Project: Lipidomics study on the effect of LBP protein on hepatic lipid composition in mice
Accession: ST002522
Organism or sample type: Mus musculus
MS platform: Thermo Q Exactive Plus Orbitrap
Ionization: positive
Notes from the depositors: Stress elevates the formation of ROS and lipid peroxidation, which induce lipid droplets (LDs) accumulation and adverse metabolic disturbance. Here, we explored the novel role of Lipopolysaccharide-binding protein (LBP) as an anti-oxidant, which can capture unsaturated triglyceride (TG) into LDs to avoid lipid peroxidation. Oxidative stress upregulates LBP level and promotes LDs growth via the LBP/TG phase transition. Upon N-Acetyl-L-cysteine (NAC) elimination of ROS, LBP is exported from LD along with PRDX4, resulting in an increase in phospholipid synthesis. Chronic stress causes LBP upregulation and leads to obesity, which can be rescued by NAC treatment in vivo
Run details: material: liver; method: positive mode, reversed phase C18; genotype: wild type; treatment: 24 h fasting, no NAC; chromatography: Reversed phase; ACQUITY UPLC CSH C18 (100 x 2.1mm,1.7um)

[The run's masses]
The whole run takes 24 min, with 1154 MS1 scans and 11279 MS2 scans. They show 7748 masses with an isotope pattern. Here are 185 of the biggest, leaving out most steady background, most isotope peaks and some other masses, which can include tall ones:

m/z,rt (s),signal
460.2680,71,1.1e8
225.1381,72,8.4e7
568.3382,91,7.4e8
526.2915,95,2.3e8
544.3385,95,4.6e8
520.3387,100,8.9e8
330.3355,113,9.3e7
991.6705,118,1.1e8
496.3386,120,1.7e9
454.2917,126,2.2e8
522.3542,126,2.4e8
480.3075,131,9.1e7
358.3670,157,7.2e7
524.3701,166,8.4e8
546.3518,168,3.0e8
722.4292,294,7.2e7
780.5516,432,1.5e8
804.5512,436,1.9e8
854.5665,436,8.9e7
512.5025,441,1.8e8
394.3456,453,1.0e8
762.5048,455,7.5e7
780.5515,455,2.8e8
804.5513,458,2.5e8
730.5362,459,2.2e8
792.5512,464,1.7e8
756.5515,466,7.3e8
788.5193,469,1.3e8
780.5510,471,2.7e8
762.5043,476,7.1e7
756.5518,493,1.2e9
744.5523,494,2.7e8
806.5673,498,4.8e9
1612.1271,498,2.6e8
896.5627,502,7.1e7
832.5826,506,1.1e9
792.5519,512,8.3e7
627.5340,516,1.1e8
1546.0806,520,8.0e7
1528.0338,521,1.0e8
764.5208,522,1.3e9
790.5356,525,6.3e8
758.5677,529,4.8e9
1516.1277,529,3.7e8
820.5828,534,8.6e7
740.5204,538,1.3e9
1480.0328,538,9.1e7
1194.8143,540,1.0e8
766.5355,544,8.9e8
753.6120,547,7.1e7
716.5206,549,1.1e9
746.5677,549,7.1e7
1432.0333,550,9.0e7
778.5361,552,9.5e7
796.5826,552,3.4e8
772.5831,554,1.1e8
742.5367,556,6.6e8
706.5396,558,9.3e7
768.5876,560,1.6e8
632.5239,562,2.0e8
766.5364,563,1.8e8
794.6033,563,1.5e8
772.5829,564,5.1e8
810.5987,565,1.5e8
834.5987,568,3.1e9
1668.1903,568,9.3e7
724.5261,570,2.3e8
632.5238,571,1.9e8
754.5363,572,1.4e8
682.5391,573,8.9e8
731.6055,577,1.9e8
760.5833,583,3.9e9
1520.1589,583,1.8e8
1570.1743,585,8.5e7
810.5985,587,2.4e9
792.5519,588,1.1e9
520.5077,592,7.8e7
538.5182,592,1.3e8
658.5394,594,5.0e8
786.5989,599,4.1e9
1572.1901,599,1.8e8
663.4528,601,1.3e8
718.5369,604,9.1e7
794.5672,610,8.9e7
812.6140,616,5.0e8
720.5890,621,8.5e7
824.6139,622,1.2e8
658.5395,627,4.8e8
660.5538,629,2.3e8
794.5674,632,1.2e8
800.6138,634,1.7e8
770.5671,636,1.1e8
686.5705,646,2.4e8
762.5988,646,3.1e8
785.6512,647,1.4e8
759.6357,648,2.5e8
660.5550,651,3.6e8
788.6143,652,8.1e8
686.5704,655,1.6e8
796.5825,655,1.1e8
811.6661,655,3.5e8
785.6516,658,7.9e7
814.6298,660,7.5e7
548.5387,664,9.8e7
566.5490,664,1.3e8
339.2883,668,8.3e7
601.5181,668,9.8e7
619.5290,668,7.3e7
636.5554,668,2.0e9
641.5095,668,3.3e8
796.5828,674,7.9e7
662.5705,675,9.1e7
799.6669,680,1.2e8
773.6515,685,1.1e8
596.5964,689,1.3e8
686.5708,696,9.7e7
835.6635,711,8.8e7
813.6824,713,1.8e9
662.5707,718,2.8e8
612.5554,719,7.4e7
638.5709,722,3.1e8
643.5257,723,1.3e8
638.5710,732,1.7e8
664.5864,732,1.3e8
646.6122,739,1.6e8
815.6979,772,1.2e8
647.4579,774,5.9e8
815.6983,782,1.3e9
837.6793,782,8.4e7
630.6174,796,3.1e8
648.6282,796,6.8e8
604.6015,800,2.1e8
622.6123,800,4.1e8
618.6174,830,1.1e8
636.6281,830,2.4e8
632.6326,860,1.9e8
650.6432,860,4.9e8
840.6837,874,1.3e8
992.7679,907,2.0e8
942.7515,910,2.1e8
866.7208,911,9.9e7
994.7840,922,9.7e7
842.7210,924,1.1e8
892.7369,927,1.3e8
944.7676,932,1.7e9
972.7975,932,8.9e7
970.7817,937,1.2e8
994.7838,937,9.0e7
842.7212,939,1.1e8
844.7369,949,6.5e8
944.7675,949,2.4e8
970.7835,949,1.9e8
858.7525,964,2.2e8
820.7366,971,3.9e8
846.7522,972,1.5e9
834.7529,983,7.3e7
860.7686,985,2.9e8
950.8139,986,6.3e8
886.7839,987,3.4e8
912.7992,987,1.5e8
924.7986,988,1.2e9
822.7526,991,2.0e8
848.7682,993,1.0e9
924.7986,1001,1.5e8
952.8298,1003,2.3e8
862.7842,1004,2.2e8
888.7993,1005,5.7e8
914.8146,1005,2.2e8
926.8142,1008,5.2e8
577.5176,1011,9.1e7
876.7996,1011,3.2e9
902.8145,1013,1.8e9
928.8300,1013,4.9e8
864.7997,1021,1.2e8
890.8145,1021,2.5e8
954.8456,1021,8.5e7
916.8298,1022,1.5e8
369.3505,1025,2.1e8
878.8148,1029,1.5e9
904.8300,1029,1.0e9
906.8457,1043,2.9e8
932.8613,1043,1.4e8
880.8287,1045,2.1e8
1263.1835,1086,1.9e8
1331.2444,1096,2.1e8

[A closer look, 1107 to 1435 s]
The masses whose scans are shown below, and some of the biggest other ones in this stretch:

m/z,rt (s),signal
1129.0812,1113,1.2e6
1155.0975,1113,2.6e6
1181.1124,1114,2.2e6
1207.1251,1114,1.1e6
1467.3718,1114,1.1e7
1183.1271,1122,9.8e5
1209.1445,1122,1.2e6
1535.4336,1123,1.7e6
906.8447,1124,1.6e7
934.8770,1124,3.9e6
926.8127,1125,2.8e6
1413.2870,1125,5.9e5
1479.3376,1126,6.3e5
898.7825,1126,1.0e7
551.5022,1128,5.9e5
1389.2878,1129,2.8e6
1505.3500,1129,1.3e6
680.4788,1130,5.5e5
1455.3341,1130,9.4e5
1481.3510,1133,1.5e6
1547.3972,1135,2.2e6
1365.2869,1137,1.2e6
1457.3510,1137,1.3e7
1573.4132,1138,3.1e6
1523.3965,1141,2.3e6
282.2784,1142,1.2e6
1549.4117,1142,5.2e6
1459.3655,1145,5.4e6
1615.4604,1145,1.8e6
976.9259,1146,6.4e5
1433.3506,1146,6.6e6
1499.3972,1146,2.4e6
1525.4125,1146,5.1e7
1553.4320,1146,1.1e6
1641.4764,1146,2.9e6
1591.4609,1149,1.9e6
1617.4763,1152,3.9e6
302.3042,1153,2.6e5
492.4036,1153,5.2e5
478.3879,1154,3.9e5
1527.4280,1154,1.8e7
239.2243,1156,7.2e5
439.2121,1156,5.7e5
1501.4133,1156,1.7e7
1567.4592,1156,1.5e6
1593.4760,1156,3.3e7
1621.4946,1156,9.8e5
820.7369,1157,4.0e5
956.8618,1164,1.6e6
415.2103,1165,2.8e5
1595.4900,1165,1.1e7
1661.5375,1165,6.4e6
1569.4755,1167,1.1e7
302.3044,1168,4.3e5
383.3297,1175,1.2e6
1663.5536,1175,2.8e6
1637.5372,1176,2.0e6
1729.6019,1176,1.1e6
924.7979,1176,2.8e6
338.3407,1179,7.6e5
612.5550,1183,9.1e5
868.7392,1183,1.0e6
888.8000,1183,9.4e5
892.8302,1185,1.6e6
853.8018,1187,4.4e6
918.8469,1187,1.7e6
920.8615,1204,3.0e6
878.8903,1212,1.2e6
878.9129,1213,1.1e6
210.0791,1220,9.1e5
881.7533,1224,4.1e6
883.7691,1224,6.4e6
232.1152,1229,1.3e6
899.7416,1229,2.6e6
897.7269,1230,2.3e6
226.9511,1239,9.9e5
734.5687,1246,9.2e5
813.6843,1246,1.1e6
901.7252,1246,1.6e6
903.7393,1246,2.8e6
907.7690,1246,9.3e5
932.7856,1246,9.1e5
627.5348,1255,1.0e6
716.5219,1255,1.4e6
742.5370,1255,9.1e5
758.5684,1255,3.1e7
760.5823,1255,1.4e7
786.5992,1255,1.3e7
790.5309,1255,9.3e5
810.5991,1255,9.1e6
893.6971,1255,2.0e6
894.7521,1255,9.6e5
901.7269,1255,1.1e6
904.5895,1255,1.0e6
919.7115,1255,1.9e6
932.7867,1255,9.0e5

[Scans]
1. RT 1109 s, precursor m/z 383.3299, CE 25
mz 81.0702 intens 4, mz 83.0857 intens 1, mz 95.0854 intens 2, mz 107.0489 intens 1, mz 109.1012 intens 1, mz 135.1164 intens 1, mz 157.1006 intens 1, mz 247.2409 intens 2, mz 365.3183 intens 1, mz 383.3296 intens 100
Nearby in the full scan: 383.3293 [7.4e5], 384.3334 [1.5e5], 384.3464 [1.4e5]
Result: Ion C27H43O+, likely [M+H]+ of C27H42O; structure open. Estimated probability 0.79. Likely class: Steroids and steroid derivatives.
Peaks:
383.3296 C27H43O+ precursor
157.1006 C12H13+
135.1164 C10H15+
109.1012 C8H13+
107.0489 C7H7O+
95.0854 C7H11+
83.0857 C6H11+
81.0702 C6H9+
Candidates, with the chance of each:
51% 3,5-cholestadien-7-one, CC(C)CCCC(C)C1CCC2C3C(=O)C=C4C=CCCC4(C)C3CCC12C as [M+H]+
13% CC(C)CCCC(C)C1CCC2C3=CC=C4CC(=O)CCC4(C)C3CCC21C as [M+H]+
4% 7-Oxocholesterol, CC(C)CCCC(C)C1CCC2C3C(=O)C=C4CC(O)CCC4(C)C3CCC12C as [M+H-H2O]+
4% CC(C)CCCC(C)C1CCC2C3C(C=O)=C4C=CCCC4(C)C3CCC12C as [M+H]+
28% none of these

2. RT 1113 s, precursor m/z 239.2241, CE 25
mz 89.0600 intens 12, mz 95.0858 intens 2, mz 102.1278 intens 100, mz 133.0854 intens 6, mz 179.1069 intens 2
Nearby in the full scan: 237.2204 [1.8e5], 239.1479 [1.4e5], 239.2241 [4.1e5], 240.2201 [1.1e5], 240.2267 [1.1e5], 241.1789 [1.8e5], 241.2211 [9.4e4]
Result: Small ions: 102.1278 C6H16N+. Formula: undetermined. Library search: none.

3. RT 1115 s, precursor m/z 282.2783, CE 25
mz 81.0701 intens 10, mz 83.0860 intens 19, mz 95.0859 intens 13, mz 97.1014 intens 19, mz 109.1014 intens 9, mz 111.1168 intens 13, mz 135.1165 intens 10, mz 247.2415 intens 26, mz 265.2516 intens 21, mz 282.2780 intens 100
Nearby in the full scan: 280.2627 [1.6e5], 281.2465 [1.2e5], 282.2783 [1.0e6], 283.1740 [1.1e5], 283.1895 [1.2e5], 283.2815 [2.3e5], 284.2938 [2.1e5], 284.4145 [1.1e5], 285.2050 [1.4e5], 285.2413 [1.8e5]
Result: Tentatively the lipid FA 18:1 amide (C18H35NO, [M+H]+). Estimated probability 0.63.
Peaks:
282.2780 C18H36NO+ precursor
247.2415 C18H31+
135.1165 C10H15+
111.1168 C8H15+
109.1014 C8H13+
97.1014 C7H13+
95.0859 C7H11+
83.0860 C6H11+
81.0701 C6H9+

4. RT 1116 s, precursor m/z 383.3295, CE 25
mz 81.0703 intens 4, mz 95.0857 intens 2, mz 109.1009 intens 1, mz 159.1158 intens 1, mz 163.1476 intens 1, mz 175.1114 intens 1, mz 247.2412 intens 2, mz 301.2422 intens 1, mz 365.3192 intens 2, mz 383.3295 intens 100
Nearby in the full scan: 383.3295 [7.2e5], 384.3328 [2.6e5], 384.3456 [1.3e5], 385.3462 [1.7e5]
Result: Ion C27H43O+, likely [M+H]+ of C27H42O; structure open. Estimated probability 0.79. Likely class: Steroids and steroid derivatives.
Peaks:
383.3295 C27H43O+ precursor
365.3192 C27H41+
175.1114 C12H15O+
163.1476 C12H19+
109.1009 C8H13+
95.0857 C7H11+
81.0703 C6H9+
Candidates, with the chance of each:
51% 3,5-cholestadien-7-one, CC(C)CCCC(C)C1CCC2C3C(=O)C=C4C=CCCC4(C)C3CCC12C as [M+H]+
13% CC(C)CCCC(C)C1CCC2C3=CC=C4CC(=O)CCC4(C)C3CCC21C as [M+H]+
4% 7-Oxocholesterol, CC(C)CCCC(C)C1CCC2C3C(=O)C=C4CC(O)CCC4(C)C3CCC12C as [M+H-H2O]+
4% CC(C)CCCC(C)C1CCC2C3C(C=O)=C4C=CCCC4(C)C3CCC12C as [M+H]+
28% none of these

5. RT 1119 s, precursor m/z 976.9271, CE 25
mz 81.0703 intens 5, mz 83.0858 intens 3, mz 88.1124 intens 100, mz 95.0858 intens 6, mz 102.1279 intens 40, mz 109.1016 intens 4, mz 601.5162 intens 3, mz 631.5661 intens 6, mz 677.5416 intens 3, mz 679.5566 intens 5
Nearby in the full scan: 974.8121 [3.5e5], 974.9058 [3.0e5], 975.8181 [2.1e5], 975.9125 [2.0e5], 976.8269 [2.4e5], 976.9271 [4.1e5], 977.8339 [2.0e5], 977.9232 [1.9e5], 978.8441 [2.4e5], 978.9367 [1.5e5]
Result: Best ion formula, uncertain: C62H122NO6+. The call may need more than this one scan. Estimated probability 0.65.
Peaks:
95.0858 C7H11+
81.0703 C6H9+

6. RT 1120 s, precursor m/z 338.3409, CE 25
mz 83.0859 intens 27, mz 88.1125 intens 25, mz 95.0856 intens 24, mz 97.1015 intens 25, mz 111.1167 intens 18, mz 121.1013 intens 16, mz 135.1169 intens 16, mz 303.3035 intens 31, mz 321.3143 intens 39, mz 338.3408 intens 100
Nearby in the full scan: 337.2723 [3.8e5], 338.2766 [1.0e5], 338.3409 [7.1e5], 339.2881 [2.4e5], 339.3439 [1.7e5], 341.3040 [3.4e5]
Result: Ion C22H44NO+, likely [M+H]+ of C22H43NO; structure open. Estimated probability 0.96. Likely class: Fatty Acyls.
Peaks:
338.3408 C22H44NO+ precursor
321.3143 C22H41O+
135.1169 C10H15+
121.1013 C9H13+
111.1167 C8H15+
97.1015 C7H13+
95.0856 C7H11+
88.1125 C5H14N+
83.0859 C6H11+

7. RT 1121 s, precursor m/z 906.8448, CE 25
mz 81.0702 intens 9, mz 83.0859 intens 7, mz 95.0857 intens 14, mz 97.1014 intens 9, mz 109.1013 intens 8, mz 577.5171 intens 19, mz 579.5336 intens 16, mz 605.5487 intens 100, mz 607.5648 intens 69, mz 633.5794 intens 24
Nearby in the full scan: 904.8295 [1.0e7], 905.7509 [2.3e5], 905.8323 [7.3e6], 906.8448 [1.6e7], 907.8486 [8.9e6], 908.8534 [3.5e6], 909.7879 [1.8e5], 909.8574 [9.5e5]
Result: Lipid: TG 54:1 (C57H108O6, [M+NH4]+).
Peaks:
607.5648 C39H75O4+
605.5487 C39H73O4+
579.5336 C37H71O4+
109.1013 C8H13+
97.1014 C7H13+
95.0857 C7H11+
83.0859 C6H11+
81.0702 C6H9+

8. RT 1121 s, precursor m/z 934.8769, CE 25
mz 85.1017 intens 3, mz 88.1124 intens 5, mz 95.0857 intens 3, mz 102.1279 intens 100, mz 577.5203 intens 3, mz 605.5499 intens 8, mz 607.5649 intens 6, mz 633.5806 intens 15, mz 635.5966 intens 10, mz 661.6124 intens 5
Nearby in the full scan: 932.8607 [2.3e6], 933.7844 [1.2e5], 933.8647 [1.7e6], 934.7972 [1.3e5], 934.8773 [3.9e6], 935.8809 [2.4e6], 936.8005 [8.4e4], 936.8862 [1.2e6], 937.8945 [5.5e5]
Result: The ion is C59H116NO6+. Estimated probability 0.98.
Peaks:
661.6124 C43H81O4+
635.5966 C41H79O4+
633.5806 C41H77O4+
607.5649 C39H75O4+
605.5499 C39H73O4+

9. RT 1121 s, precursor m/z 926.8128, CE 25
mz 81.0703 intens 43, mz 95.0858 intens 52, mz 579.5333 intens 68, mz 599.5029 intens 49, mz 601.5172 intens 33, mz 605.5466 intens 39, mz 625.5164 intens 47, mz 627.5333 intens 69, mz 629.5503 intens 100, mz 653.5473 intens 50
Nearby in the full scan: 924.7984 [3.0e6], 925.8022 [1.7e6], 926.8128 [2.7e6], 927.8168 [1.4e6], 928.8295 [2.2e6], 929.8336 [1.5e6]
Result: Ion C59H108NO6+, likely [M+NH4]+ of C59H104O6; structure open. Estimated probability 0.98. Likely class: Glycerolipids.
Peaks:
629.5503 C41H73O4+
627.5333 C41H71O4+
601.5172 C39H69O4+
599.5029 C39H67O4+
579.5333 C37H71O4+
95.0858 C7H11+
81.0703 C6H9+

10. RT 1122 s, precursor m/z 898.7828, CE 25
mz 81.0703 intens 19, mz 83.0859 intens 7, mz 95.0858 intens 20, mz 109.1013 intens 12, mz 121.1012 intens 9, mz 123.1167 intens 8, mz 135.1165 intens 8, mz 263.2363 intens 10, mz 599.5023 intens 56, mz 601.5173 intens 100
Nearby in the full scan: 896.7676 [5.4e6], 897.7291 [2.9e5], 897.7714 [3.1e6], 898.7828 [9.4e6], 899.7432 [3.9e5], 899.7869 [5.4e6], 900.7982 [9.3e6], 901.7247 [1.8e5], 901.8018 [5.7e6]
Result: Level 3: TG 54:5 | C57H100O6 | [M+NH4]+.
Peaks:
601.5173 C39H69O4+
599.5023 C39H67O4+
263.2363 C18H31O+
135.1165 C10H15+
123.1167 C9H15+
121.1012 C9H13+
109.1013 C8H13+
95.0858 C7H11+
83.0859 C6H11+
81.0703 C6H9+

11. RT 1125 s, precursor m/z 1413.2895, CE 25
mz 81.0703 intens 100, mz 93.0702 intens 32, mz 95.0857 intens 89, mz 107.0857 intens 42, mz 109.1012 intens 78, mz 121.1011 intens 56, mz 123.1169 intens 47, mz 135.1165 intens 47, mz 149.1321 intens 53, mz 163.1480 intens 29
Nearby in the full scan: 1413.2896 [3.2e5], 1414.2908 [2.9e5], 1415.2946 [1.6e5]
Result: Small ions: 163.1480 C12H19+, 149.1321 C11H17+, 135.1165 C10H15+, 123.1169 C9H15+, 121.1011 C9H13+, 109.1012 C8H13+, 107.0857 C8H11+, 95.0857 C7H11+, 93.0702 C7H9+, 81.0703 C6H9+. Formula: undetermined. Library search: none.

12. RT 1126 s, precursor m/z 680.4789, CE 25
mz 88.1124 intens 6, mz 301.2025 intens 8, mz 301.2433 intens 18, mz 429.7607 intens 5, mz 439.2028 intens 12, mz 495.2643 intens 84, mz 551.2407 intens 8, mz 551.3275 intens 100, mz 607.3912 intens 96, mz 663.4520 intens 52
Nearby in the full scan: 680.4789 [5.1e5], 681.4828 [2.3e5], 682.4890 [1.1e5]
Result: Likely Tris(2,4-di-tert-butylphenyl)phosphate, CC(C)(C)c1ccc(OP(=O)(Oc2ccc(C(C)(C)C)cc2C(C)(C)C)Oc2ccc(C(C)(C)C)cc2C(C)(C)C)c(C(C)(C)C)c1 or a close isomer (C42H63O4P, [M+NH4]+). Estimated probability 0.75. Likely class: Organic phosphoric acids and derivatives.
Peaks:
663.4520 C42H64O4P+
607.3912 C38H56O4P+
551.3275 C34H48O4P+
495.2643 C30H40O4P+
439.2028 C26H32O4P+
Candidates for C42H63O4P [M+NH4]+, with the chance of each:
36% Tris(2,4-di-tert-butylphenyl)phosphate, CC(C)(C)c1ccc(OP(=O)(Oc2ccc(C(C)(C)C)cc2C(C)(C)C)Oc2ccc(C(C)(C)C)cc2C(C)(C)C)c(C(C)(C)C)c1
4% tris(3,5-ditert-butylphenyl) phosphate, CC(C)(C)c1cc(OP(=O)(Oc2cc(C(C)(C)C)cc(C(C)(C)C)c2)Oc2cc(C(C)(C)C)cc(C(C)(C)C)c2)cc(C(C)(C)C)c1
60% none of these

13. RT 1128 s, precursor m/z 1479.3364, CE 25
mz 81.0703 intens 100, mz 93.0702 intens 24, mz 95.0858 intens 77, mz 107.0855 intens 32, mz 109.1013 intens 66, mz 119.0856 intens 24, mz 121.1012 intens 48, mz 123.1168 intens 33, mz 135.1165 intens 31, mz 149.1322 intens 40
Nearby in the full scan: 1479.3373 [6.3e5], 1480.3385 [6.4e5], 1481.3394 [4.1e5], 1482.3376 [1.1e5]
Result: Small ions: 149.1322 C11H17+, 135.1165 C10H15+, 123.1168 C9H15+, 121.1012 C9H13+, 119.0856 C9H11+, 109.1013 C8H13+, 107.0855 C8H11+, 95.0858 C7H11+, 93.0702 C7H9+, 81.0703 C6H9+. Formula: undetermined. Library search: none.

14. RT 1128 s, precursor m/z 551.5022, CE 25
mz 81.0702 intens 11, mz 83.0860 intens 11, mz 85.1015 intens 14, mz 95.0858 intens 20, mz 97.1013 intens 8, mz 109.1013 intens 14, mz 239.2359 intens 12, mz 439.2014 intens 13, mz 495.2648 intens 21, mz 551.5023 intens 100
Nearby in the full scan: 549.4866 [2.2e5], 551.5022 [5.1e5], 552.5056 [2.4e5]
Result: The ion is C35H67O4+. Estimated probability 1.00. Likely class: Glycerolipids.
Peaks:
551.5023 C35H67O4+ precursor
109.1013 C8H13+
97.1013 C7H13+
95.0858 C7H11+
85.1015 C6H13+
83.0860 C6H11+
81.0702 C6H9+

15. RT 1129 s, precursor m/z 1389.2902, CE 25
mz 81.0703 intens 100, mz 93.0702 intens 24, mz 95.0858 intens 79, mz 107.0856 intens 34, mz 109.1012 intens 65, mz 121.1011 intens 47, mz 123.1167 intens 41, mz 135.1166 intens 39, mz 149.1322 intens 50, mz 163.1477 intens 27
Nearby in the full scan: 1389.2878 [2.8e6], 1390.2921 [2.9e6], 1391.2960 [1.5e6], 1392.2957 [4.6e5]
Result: Small ions: 163.1477 C12H19+, 149.1322 C11H17+, 135.1166 C10H15+, 123.1167 C9H15+, 121.1011 C9H13+, 109.1012 C8H13+, 107.0856 C8H11+, 95.0858 C7H11+, 93.0702 C7H9+, 81.0703 C6H9+. Formula: undetermined. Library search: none.

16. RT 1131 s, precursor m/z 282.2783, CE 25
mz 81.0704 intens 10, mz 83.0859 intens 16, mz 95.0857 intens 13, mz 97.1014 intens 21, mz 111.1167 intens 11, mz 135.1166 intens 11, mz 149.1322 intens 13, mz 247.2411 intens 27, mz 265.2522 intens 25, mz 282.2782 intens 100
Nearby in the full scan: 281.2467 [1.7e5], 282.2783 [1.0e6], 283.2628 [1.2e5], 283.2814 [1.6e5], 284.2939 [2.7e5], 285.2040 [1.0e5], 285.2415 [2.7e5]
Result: The ion is C18H36NO+. Estimated probability 1.00. Likely class: Fatty Acyls.
Peaks:
282.2782 C18H36NO+ precursor
265.2522 C18H33O+
149.1322 C11H17+
135.1166 C10H15+
111.1167 C8H15+
97.1014 C7H13+
95.0857 C7H11+
83.0859 C6H11+
81.0704 C6H9+

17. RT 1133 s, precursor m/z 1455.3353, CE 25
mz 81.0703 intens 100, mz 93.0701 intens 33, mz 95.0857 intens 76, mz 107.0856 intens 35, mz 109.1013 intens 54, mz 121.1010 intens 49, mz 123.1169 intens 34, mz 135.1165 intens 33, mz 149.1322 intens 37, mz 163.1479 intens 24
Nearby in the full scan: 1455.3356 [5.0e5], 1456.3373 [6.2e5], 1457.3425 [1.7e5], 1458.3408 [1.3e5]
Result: Small ions: 163.1479 C12H19+, 149.1322 C11H17+, 135.1165 C10H15+, 123.1169 C9H15+, 121.1010 C9H13+, 109.1013 C8H13+, 107.0856 C8H11+, 95.0857 C7H11+, 93.0701 C7H9+, 81.0703 C6H9+. Formula: undetermined. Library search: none.

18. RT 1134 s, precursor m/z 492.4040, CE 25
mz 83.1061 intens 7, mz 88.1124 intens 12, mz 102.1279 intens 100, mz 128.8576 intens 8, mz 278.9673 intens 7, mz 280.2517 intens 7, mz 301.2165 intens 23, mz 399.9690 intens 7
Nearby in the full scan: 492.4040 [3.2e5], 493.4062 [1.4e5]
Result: Best ion formula, uncertain: C30H54NO4+. Estimated probability 0.50.
Peaks:
102.1279 C6H16N+
88.1124 C5H14N+

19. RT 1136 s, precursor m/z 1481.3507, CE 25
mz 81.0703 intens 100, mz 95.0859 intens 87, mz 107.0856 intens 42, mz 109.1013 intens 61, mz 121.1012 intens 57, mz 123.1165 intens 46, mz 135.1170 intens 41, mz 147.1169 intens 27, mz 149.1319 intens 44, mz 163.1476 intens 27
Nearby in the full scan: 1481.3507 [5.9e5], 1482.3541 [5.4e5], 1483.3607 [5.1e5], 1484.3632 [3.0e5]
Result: Small ions: 163.1476 C12H19+, 147.1169 C11H15+, 135.1170 C10H15+, 123.1165 C9H15+, 121.1012 C9H13+, 109.1013 C8H13+, 107.0856 C8H11+, 95.0859 C7H11+, 81.0703 C6H9+. Formula: undetermined. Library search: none.

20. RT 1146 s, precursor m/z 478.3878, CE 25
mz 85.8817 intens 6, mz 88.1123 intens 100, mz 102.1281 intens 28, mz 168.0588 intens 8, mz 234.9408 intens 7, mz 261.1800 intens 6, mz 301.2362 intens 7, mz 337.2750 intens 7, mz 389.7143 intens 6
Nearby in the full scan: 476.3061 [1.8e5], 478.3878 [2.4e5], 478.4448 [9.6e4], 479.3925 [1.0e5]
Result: Best ion formula, uncertain: C29H52NO4+. Estimated probability 0.72. Likely class: Steroids and steroid derivatives.
Peaks:
337.2750 C21H37O3+
102.1281 C6H16N+
88.1123 C5H14N+

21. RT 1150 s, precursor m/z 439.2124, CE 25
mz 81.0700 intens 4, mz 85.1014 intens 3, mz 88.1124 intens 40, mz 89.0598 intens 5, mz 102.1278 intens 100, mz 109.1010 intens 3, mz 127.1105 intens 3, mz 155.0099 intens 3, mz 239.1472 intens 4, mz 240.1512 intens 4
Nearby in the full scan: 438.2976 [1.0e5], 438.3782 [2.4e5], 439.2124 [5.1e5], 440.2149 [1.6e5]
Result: Small ions: 102.1278 C6H16N+, 88.1124 C5H14N+. Formula: undetermined. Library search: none.

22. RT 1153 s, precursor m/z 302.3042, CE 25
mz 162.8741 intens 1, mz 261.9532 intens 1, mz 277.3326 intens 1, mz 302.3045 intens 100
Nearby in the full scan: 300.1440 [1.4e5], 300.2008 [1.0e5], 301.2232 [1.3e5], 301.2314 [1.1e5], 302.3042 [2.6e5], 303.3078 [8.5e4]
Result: Best ion formula, uncertain: C18H40NO2+.

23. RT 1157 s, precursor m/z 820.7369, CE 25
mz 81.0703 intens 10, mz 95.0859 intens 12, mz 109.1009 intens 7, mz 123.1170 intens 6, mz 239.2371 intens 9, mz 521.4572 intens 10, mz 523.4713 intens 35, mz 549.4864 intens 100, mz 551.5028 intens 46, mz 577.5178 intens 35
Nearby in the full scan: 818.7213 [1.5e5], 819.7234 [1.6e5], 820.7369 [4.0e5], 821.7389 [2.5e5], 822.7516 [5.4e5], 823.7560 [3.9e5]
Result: Best ion formula, uncertain: C51H98NO6+.
Peaks:
577.5178 C37H69O4+
551.5028 C35H67O4+
549.4864 C35H65O4+
523.4713 C33H63O4+
521.4572 C33H61O4+
239.2371 C16H31O+
123.1170 C9H15+
109.1009 C8H13+
95.0859 C7H11+
81.0703 C6H9+

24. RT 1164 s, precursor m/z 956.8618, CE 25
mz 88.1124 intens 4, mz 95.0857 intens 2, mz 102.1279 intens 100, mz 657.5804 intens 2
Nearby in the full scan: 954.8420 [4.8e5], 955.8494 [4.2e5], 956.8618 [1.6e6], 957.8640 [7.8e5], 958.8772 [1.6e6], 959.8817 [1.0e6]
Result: Best ion formula, uncertain: C61H114NO6+. Estimated probability 0.88.

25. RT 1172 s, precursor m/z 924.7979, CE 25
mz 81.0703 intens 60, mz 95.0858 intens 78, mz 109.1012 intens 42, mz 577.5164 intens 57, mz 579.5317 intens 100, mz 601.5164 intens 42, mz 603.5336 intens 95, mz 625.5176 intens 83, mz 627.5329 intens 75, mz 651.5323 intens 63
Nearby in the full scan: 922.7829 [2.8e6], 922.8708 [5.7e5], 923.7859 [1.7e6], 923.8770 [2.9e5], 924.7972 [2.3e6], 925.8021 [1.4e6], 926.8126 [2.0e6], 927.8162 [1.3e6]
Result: The ion is C59H106NO6+. Estimated probability 0.98. Likely class: Glycerolipids.
Peaks:
627.5329 C41H71O4+
625.5176 C41H69O4+
603.5336 C39H71O4+
109.1012 C8H13+
95.0858 C7H11+
81.0703 C6H9+

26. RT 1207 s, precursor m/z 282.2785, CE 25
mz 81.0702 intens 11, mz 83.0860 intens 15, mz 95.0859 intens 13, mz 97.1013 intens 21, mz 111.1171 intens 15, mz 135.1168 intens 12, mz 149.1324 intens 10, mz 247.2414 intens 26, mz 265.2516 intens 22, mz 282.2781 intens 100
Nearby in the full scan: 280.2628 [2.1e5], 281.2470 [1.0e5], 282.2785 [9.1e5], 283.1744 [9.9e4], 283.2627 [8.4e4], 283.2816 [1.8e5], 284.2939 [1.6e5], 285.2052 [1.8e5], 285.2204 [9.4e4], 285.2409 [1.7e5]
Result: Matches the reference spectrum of FA 18:1 amide: C18H35NO, ion [M+H]+. Belongs to fatty acid amide.
Peaks:
282.2781 C18H36NO+ precursor
247.2414 C18H31+
149.1324 C11H17+
135.1168 C10H15+
111.1171 C8H15+
97.1013 C7H13+
95.0859 C7H11+
83.0860 C6H11+
81.0702 C6H9+

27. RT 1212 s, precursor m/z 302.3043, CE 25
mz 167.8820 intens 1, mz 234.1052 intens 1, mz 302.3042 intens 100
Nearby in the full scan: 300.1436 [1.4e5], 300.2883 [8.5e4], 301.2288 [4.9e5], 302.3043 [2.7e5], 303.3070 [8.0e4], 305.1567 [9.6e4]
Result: Best ion formula, uncertain: C18H40NO2+. This scan alone may not settle the call.

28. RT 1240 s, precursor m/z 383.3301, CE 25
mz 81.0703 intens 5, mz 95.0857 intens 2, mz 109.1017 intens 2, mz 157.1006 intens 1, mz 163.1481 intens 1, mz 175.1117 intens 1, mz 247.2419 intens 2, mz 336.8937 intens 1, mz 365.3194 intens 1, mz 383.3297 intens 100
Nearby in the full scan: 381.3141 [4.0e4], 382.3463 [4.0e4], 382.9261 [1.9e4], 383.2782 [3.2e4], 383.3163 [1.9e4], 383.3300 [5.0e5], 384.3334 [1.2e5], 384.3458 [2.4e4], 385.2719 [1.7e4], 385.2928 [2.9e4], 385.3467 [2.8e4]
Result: The ion is C27H43O+. Estimated probability 1.00. Likely class: Steroids and steroid derivatives.
Peaks:
383.3297 C27H43O+ precursor
365.3194 C27H41+
247.2419 C18H31+
175.1117 C12H15O+
163.1481 C12H19+
157.1006 C12H13+
109.1017 C8H13+
95.0857 C7H11+
81.0703 C6H9+

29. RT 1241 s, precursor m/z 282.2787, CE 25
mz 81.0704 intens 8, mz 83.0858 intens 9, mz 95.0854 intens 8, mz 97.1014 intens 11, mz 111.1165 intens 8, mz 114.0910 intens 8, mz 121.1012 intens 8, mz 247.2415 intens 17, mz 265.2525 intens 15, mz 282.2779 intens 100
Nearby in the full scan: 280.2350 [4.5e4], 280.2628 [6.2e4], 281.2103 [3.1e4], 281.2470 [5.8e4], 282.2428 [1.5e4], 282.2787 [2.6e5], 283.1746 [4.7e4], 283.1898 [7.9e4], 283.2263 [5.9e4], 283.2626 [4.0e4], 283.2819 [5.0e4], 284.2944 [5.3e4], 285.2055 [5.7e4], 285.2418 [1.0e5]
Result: C18H35NO, [M+H]+: FA 18:1 amide or an isomer (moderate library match). The chain is known only by its carbons and double bonds. Compound class: fatty acid amide.
Peaks:
282.2779 C18H36NO+ precursor
265.2525 C18H33O+
247.2415 C18H31+
121.1012 C9H13+
114.0910 C6H12NO+
111.1165 C8H15+
97.1014 C7H13+
95.0854 C7H11+
83.0858 C6H11+
81.0704 C6H9+

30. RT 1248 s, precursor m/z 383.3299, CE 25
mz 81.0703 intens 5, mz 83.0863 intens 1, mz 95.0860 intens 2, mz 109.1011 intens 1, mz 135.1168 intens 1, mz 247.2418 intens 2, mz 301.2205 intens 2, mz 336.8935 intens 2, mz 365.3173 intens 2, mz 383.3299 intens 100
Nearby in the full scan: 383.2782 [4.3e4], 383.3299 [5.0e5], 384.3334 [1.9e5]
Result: The ion is C27H43O+. Estimated probability 1.00. Likely class: Steroids and steroid derivatives.
Peaks:
383.3299 C27H43O+ precursor
247.2418 C18H31+
135.1168 C10H15+
109.1011 C8H13+
95.0860 C7H11+
83.0863 C6H11+
81.0703 C6H9+
Candidates, with the chance of each:
30% 3,5-cholestadien-7-one, CC(C)CCCC(C)C1CCC2C3C(=O)C=C4C=CCCC4(C)C3CCC12C as [M+H]+
13% 7-Oxocholesterol, CC(C)CCCC(C)C1CCC2C3C(=O)C=C4CC(O)CCC4(C)C3CCC12C as [M+H-H2O]+
7% CC(C)CCCC(C)C1CCC2C3C(C=O)=C4C=CCCC4(C)C3CCC12C as [M+H]+
5% CC1=C(C#CC2=CCCC3(C)C2CCC3C(C)CCCC(C)C)CC(O)CC1 as [M+H]+
3% CC(C)CCCC(C)C1CCC2C3CC(=O)C4=CC=CCC4(C)C3CCC12C as [M+H]+
42% none of these

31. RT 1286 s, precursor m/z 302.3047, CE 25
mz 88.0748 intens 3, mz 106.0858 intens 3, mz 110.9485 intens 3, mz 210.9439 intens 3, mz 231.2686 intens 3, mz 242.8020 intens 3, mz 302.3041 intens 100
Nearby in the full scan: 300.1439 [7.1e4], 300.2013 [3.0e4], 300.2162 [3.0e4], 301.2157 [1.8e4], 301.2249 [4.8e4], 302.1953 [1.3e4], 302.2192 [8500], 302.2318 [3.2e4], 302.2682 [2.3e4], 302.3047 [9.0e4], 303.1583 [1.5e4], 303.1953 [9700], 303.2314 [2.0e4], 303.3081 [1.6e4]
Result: The ion is C18H40NO2+.

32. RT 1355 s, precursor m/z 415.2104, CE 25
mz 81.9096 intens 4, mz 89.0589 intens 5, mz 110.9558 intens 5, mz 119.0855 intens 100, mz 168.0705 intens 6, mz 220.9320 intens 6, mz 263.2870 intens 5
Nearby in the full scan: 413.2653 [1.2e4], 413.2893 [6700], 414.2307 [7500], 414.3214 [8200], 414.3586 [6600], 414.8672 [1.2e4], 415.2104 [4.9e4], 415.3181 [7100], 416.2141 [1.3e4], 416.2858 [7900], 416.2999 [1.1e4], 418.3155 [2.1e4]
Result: Best ion formula, uncertain: C24H31O6+. Estimated probability 0.82.
Peaks:
119.0855 C9H11+
Candidates, with the chance of each:
48% Schizandrin, COc1cc2c(c(OC)c1OC)-c1c(cc(OC)c(OC)c1OC)CC(C)(O)C(C)C2 as [M+H-H2O]+
8% Dimethyldibenzylidene sorbitol, Cc1ccc(C2OC3COC(c4ccc(C)c(C)c4)OC3C(C(O)CO)O2)cc1C as [M+H]+
3% CCc1ccc(C2OC3COC(c4ccc(CC)cc4)OC3C(C(O)CO)O2)cc1 as [M+H]+
41% none of these

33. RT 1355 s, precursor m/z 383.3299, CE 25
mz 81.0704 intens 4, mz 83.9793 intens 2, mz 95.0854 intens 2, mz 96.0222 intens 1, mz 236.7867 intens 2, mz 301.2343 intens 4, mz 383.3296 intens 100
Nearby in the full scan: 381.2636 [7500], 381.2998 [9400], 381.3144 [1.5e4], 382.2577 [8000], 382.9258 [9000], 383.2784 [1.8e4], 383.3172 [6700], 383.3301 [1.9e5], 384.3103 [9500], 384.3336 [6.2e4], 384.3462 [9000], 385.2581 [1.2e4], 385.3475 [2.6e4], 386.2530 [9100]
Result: Best ion formula, uncertain: C27H43O+.

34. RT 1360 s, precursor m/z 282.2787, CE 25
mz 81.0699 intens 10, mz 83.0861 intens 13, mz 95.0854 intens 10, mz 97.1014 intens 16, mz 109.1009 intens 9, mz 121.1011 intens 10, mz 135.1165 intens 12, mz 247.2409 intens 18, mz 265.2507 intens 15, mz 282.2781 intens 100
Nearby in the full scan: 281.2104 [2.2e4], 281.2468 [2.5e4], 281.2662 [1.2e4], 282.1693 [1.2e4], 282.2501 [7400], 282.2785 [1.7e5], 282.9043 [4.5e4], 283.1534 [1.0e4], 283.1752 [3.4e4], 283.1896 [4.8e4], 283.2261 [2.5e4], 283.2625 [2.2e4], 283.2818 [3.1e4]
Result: The ion is C18H36NO+. Estimated probability 1.00. Likely class: Fatty Acyls.
Peaks:
282.2781 C18H36NO+ precursor
135.1165 C10H15+
121.1011 C9H13+
109.1009 C8H13+
97.1014 C7H13+
95.0854 C7H11+
83.0861 C6H11+
81.0699 C6H9+

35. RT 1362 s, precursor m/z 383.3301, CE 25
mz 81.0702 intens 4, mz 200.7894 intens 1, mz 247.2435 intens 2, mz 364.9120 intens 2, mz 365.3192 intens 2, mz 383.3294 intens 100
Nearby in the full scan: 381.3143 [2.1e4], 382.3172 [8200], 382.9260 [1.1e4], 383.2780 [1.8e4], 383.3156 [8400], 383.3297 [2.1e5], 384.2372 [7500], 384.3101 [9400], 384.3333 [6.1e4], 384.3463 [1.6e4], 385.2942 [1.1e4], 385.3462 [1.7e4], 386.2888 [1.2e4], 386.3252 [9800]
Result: The ion is C27H43O+. Estimated probability 0.99. Likely class: Steroids and steroid derivatives.
Peaks:
383.3294 C27H43O+ precursor
365.3192 C27H41+
247.2435 C18H31+
81.0702 C6H9+

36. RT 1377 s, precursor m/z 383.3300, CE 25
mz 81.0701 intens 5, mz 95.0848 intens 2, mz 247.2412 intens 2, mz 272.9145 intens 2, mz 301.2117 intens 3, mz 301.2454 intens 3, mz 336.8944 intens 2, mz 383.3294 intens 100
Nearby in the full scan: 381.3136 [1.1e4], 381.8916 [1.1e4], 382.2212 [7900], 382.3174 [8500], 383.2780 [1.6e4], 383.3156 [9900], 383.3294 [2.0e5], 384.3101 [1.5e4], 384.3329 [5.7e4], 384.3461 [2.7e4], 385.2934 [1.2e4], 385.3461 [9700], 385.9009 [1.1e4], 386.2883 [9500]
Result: The ion is C27H43O+. This scan alone may not settle the call.

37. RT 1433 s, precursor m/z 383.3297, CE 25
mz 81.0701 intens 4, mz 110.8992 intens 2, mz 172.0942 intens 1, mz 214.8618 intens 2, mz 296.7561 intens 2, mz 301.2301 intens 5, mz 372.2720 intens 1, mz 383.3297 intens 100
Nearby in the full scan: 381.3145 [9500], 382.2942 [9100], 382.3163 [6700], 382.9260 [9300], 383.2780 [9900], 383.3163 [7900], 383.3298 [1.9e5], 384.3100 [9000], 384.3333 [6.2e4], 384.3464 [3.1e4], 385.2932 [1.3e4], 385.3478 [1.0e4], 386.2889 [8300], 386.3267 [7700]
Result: The ion is C27H43O+. This scan alone may not settle the call.

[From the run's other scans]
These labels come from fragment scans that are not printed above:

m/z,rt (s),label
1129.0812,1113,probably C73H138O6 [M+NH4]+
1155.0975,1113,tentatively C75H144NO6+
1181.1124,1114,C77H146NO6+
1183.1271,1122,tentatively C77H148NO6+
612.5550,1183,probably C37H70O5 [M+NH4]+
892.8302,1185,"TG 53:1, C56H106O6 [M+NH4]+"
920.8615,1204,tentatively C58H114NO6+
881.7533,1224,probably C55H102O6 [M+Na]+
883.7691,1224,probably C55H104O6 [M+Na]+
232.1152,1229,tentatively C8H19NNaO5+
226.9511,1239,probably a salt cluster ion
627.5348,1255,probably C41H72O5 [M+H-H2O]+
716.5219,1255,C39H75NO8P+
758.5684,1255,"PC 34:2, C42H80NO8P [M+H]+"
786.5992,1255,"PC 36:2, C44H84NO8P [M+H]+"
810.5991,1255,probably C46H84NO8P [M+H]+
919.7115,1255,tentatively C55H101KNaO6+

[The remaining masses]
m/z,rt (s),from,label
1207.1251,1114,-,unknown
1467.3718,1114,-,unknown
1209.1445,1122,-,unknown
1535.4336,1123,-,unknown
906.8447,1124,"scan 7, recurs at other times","TG 54:1, C57H108O6 [M+NH4]+ (perhaps background, or a peak's tail)"
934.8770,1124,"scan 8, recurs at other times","C59H116NO6+ (perhaps background, or a peak's tail)"
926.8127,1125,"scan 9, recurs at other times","probably C59H104O6 [M+NH4]+ (perhaps background, or a peak's tail)"
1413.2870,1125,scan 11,unknown
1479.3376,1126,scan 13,unknown
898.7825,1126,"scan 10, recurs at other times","TG 54:5, C57H100O6 [M+NH4]+ (perhaps background, or a peak's tail)"
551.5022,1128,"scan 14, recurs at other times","C35H67O4+ (perhaps background, or a peak's tail)"
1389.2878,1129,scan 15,unknown
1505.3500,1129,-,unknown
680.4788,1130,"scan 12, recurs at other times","likely Tris(2,4-di-tert-butylphenyl)phosphate or an isomer, C42H63O4P [M+NH4]+, usually a lab contaminant (perhaps background, or a peak's tail)"
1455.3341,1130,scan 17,unknown
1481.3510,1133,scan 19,unknown
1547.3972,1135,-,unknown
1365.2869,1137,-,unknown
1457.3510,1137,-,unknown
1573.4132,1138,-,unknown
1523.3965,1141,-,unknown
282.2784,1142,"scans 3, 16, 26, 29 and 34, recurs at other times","putatively FA 18:1 amide, C18H35NO [M+H]+, usually a lab contaminant (perhaps background, or a peak's tail)"
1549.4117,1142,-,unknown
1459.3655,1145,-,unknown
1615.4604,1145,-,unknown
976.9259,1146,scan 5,tentatively C62H122NO6+
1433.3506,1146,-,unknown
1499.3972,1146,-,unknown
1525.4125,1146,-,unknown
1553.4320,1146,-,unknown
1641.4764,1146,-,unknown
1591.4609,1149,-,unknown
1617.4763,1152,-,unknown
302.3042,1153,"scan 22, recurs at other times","tentatively C18H40NO2+ (perhaps background, or a peak's tail)"
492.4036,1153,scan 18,tentatively C30H54NO4+
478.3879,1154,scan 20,tentatively C29H52NO4+
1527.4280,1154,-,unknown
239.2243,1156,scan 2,unknown
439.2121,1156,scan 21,unknown
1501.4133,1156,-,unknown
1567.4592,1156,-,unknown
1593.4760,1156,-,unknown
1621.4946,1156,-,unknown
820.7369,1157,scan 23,tentatively C51H98NO6+
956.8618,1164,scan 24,tentatively C61H114NO6+
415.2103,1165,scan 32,tentatively C24H31O6+
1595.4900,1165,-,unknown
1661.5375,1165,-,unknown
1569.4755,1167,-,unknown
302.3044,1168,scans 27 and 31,tentatively C18H40NO2+
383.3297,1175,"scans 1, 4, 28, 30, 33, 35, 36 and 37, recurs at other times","probably C27H42O [M+H]+ (perhaps background, or a peak's tail)"
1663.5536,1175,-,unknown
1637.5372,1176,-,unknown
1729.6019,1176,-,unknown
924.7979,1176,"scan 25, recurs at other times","C59H106NO6+ (perhaps background, or a peak's tail)"
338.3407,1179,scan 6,probably C22H43NO [M+H]+
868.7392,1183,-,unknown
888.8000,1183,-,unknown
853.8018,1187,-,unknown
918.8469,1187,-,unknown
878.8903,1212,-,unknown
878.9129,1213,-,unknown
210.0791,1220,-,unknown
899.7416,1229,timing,probably [M+K]+ of the molecule that gives 883.7691 (C55H104O6)
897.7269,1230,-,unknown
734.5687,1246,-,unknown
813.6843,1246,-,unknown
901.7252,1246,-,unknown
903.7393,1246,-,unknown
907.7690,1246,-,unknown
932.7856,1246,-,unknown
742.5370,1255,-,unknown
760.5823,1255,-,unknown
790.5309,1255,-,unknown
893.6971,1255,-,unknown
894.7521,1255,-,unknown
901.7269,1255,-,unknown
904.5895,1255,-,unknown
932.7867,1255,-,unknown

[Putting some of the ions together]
- At 1224 s, 2 masses probably come from one molecule, C55H104O6: 883.7691 [M+Na]+ and 899.7416 [M+K]+.